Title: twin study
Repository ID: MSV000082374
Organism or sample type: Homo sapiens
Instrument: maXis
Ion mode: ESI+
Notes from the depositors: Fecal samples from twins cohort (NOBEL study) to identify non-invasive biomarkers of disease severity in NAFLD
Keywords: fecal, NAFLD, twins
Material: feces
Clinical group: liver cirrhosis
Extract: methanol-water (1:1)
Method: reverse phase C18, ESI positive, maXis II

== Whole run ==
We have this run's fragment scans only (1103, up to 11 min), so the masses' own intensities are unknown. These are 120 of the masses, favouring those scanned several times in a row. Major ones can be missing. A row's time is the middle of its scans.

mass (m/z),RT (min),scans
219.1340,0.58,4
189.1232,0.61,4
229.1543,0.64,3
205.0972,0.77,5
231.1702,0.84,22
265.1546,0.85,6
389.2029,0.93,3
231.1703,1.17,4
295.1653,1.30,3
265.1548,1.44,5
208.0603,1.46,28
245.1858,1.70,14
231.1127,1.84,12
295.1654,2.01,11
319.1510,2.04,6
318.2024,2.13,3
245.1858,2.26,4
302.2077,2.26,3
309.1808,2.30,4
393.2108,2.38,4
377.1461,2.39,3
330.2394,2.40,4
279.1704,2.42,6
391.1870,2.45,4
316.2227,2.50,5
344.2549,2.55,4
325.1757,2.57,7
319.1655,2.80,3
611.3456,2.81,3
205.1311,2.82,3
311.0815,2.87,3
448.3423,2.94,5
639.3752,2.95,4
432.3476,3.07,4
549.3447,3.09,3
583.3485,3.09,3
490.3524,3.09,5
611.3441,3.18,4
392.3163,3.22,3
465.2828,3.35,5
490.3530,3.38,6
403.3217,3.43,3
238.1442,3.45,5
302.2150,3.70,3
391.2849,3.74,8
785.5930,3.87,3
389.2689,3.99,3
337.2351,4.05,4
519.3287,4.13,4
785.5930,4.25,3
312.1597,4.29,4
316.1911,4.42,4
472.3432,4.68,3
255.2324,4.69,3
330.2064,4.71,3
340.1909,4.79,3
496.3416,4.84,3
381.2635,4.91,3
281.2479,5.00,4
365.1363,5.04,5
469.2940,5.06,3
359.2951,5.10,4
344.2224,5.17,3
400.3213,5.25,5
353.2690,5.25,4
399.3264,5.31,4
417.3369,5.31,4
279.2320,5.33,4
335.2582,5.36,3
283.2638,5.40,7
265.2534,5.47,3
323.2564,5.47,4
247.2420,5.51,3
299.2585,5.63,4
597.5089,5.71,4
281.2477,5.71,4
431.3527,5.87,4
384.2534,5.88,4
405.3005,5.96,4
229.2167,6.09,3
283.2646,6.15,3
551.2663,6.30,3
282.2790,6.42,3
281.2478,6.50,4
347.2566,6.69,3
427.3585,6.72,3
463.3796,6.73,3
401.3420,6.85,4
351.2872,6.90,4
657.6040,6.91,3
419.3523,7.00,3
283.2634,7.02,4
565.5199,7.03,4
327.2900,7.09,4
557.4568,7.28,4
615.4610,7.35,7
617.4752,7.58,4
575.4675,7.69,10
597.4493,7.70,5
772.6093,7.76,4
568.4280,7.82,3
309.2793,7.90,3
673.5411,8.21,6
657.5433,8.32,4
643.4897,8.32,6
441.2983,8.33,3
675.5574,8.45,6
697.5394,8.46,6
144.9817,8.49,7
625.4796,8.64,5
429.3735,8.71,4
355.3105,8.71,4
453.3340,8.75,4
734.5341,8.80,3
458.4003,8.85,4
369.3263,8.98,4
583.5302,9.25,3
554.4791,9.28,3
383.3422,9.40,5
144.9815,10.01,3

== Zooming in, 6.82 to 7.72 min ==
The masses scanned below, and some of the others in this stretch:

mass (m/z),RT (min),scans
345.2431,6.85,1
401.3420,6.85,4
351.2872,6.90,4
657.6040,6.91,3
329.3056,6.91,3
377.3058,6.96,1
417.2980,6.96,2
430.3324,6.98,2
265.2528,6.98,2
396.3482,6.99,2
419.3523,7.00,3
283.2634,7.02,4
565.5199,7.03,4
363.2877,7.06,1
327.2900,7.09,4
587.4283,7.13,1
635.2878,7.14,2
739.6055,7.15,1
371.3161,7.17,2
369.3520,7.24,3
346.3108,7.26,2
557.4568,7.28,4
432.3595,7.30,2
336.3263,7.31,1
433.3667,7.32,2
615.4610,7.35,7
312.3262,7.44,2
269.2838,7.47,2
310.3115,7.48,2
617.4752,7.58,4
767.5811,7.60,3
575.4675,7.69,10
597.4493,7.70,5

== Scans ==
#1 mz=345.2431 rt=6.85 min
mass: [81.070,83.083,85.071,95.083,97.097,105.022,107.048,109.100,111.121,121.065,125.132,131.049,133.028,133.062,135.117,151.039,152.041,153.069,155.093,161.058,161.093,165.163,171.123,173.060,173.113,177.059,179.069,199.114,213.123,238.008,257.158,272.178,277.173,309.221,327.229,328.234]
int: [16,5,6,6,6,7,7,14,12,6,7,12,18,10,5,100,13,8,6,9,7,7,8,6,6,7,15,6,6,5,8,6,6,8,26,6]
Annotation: Ion C22H33O3+, likely [M+H]+ of C22H32O3; structure open. Estimated probability 0.80.
Annotated peaks:
327.229: C22H31O2+ loss of H2O
309.221: C22H29O+ loss of 2 H2O
179.069: C10H11O3+
173.060: C11H9O2+
165.163: C12H21+
161.058: C10H9O2+
153.069: C12H9+
151.039: C8H7O3+
135.117: C10H15+
133.028: C8H5O2+
131.049: C9H7O+
125.132: C9H17+
121.065: C8H9O+
81.070: C6H9+
Ranked candidates:
anacardic acid diene, CCCC=CCC=CCCCCCCCc1cccc(O)c1C(=O)O as [M+H]+ 22%
6-((Z)-14-hydroxypentadec-8-en-1-yl)salicylic acid, CC(O)CCCCC=CCCCCCCCc1cccc(O)c1C(=O)O as [M+H-H2O]+ 6%
2-hydroxy-6-pentadec-8-ynylbenzoic acid, CCCCCCC#CCCCCCCCc1cccc(O)c1C(=O)O as [M+H]+ 3%
other 69%

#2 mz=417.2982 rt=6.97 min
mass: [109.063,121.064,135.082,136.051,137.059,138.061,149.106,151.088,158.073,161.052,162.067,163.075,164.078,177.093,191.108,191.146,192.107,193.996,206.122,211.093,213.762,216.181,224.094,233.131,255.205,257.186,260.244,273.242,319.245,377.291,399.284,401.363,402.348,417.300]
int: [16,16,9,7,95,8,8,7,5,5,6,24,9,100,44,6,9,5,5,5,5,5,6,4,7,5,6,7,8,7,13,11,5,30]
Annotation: Tentative composition C26H41O4+.

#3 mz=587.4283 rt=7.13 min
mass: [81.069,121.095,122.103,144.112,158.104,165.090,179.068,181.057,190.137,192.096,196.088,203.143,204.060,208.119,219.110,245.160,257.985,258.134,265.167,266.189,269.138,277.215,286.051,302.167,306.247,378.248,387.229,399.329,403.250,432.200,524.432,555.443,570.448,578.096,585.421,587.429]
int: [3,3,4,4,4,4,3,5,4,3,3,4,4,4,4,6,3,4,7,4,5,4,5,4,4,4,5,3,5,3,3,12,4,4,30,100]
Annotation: Fragments with one fitting formula: 144.112 C6H14N3O+, 81.069 C6H9+.

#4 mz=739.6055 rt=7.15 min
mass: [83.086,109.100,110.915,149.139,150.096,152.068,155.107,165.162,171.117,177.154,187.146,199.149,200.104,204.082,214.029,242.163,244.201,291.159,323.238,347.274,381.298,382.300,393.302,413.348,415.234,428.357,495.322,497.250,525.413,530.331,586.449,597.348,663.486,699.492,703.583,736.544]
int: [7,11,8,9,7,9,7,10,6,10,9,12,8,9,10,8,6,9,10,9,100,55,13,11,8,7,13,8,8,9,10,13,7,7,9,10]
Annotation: Fragments with one fitting formula: 171.117 C13H15+, 155.107 C9H15O2+, 149.139 C5H17N4O+, 109.100 C8H13+, 83.086 C6H11+.

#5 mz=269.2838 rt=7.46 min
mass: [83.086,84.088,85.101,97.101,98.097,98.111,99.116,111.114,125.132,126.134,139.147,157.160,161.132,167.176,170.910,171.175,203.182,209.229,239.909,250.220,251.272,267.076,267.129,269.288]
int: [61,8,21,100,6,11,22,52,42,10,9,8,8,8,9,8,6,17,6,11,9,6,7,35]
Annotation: Ion formula C18H37O+; adduct and structure open. Estimated probability 1.00.
Annotated peaks:
251.272: C18H35+ loss of H2O
171.175: C11H23O+ loss of C7H14
139.147: C10H19+
125.132: C9H17+
99.116: C7H15+
97.101: C7H13+
85.101: C6H13+
83.086: C6H11+

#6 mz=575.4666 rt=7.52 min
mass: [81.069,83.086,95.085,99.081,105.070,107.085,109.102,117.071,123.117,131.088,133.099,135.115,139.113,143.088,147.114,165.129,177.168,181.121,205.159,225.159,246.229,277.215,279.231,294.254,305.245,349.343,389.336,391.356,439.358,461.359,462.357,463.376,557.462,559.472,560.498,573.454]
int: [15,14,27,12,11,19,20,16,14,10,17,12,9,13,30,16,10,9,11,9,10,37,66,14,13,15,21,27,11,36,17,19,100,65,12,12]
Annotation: Tentative composition C36H63O5+.

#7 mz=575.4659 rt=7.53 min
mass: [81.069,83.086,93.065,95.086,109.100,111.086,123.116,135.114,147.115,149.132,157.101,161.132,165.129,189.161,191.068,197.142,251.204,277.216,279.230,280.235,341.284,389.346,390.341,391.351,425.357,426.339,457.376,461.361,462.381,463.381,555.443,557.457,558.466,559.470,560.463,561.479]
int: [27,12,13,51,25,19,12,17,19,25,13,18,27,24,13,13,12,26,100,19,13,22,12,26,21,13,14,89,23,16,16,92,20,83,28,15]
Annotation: Tentative composition C36H63O5+. Estimated probability 0.83.
Annotated peaks:
558.466: C36H62O4+•
557.457: C36H61O4+ loss of H2O
462.381: C33H50O+•
461.361: C29H49O4+
341.284: C24H37O+
279.230: C18H31O2+
277.216: C18H29O2+
161.132: C12H17+
157.101: C12H13+
149.132: C11H17+
123.116: C9H15+
95.086: C7H11+
83.086: C6H11+
81.069: C6H9+

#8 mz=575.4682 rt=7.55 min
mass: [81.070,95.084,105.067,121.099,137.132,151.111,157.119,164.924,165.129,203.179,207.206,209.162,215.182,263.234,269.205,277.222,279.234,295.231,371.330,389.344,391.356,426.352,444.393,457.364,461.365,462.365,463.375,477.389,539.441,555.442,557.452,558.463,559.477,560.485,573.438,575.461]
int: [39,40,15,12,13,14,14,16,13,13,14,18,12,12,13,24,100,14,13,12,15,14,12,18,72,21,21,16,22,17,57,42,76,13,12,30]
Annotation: Tentative composition C36H63O5+. This scan alone may not settle the call.

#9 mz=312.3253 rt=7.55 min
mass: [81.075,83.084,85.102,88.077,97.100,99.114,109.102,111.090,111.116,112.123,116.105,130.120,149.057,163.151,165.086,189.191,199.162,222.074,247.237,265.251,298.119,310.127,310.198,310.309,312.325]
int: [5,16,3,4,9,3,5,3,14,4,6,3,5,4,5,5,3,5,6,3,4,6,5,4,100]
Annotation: Tentative composition C20H42NO+.

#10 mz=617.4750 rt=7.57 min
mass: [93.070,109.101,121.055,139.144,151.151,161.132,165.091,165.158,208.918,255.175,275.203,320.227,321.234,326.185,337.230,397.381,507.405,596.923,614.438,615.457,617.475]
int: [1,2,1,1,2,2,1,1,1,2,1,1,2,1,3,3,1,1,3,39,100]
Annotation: Tentative composition C36H66NaO6+. This scan alone may not settle the call.

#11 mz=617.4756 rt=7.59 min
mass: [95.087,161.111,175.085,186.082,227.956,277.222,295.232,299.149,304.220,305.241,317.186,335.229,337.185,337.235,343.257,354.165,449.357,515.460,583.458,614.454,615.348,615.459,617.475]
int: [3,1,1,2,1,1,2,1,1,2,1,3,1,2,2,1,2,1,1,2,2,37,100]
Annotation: Tentative composition C36H66NaO6+. This scan alone may not settle the call.

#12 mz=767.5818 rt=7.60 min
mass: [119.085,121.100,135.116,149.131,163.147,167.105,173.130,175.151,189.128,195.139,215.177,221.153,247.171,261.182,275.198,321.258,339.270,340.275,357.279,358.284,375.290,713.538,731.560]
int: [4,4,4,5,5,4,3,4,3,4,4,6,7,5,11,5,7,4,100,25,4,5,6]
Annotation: Ion C48H79O7+, likely [M+H]+ of C48H78O7; structure open. Estimated probability 0.88. Class: Steroids and steroid derivatives.
Annotated peaks:
731.560: C48H75O5+ loss of 2 H2O
375.290: C24H39O3+
357.279: C24H37O2+
321.258: C24H33+
275.198: C18H27O2+
221.153: C14H21O2+
163.147: C12H19+
149.131: C11H17+
121.100: C9H13+
119.085: C9H11+
Ranked candidates for C48H78O7 [M+H]+:
CC(CCC(=O)OC1CCC2(C)C(C1)CC(O)C1C2CCC2(C)C(C(C)CCC(=O)O)CCC12)C1CCC2C3C(O)CC4CC(O)CCC4(C)C3CCC12C 12%
CC(CCC(=O)OC1CCC2(C)C(CCC3C2CC(O)C2(C)C(C(C)CCC(=O)O)CCC32)C1)C1CCC2C3CCC4CC(O)CCC4(C)C3CC(O)C12C 8%
CC(CCC(=O)O)C1CCC2C3C(O)CC4CC(OC(=O)CCC(C)C5CCC6C7CCC8CC(O)CCC8(C)C7CC(O)C56C)CCC4(C)C3CCC12C 3%
CC(CCC(=O)OC1CCC2(C)C(C1)CC(O)C1C2CCC2(C)C(C(C)CCC(=O)O)CCC12)C1CCC2C3CC(O)C4CC(O)CCC4(C)C3CCC12C 3%
CC(CCC(=O)OC1CC2CC(O)CCC2(C)C2CCC3(C)C(C(C)CCC(=O)O)CCC3C12)C1CCC2C3C(O)CC4CC(O)CCC4(C)C3CCC12C 3%
other 71%

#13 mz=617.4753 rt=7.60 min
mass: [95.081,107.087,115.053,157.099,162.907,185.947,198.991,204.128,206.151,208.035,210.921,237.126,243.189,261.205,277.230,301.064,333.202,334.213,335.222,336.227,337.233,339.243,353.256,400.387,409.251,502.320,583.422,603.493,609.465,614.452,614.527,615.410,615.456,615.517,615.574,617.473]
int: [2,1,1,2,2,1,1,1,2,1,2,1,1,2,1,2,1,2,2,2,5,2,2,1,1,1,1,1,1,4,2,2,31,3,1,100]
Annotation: Tentative composition C36H66NaO6+. This scan alone may not settle the call.

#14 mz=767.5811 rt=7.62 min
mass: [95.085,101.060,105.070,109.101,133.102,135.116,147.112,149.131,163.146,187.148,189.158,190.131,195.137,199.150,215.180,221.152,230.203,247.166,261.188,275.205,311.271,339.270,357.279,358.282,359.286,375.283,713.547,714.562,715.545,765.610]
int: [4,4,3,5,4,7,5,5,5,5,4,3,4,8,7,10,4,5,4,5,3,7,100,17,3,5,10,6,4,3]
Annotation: Ion C48H79O7+, likely [M+H]+ of C48H78O7; structure open. Estimated probability 0.87. Class: Steroids and steroid derivatives.
Annotated peaks:
715.545: C44H75O7+ loss of C4H4
713.547: C48H73O4+ loss of 3 H2O
357.279: C24H37O2+
221.152: C14H21O2+
215.180: C16H23+
187.148: C14H19+
135.116: C10H15+
109.101: C8H13+
101.060: C5H9O2+
Ranked candidates for C48H78O7 [M+H]+:
CC(CCC(=O)OC1CCC2(C)C(CCC3C2CC(O)C2(C)C(C(C)CCC(=O)O)CCC32)C1)C1CCC2C3CCC4CC(O)CCC4(C)C3CC(O)C12C 7%
CC(CCC(=O)OC1CCC2(C)C(C1)CC(O)C1C2CCC2(C)C(C(C)CCC(=O)O)CCC12)C1CCC2C3C(O)CC4CC(O)CCC4(C)C3CCC12C 7%
CC(CCC(=O)O)C1CCC2C3C(O)CC4CC(OC(=O)CCC(C)C5CCC6C7CCC8CC(O)CCC8(C)C7CC(O)C56C)CCC4(C)C3CCC12C 3%
other 83%

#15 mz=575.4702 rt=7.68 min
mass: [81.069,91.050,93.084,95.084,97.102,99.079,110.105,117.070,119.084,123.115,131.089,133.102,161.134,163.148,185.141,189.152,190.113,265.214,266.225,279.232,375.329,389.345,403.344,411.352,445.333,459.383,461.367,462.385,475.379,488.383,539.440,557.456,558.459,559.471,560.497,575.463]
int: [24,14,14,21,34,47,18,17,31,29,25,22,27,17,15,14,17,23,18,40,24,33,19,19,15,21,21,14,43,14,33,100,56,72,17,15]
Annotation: Tentative composition C36H63O5+. This scan alone may not settle the call.

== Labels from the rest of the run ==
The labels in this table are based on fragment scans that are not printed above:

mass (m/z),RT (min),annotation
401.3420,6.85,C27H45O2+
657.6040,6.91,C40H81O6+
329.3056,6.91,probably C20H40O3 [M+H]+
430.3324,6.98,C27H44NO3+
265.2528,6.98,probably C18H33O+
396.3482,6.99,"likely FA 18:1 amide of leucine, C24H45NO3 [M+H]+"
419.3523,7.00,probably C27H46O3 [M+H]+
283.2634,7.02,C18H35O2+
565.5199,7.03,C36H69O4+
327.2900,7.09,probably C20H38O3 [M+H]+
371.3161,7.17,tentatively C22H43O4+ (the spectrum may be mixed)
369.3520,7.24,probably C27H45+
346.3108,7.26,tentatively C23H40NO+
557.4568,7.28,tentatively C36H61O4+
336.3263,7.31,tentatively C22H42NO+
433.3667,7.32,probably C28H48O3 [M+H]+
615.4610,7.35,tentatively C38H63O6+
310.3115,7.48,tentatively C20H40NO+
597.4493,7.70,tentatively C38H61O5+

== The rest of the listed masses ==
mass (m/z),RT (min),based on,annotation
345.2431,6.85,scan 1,probably C22H32O3 [M+H]+
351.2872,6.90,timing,probably [M+Na]+ of the molecule that gives 329.3056 (C20H40O3)
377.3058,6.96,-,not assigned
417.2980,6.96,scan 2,tentatively C26H41O4+
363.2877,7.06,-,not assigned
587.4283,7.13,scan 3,not assigned
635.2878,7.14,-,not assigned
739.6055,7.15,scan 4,not assigned
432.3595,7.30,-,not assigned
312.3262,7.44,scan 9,tentatively C20H42NO+
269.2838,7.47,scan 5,C18H37O+
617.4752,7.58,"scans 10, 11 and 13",tentatively C36H66NaO6+
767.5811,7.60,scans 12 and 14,probably C48H78O7 [M+H]+
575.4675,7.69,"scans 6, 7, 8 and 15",tentatively C36H63O5+

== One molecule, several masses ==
- At 6.91 min, 2 masses probably come from one molecule, C20H40O3: 329.3056 [M+H]+ and 351.2872 [M+Na]+.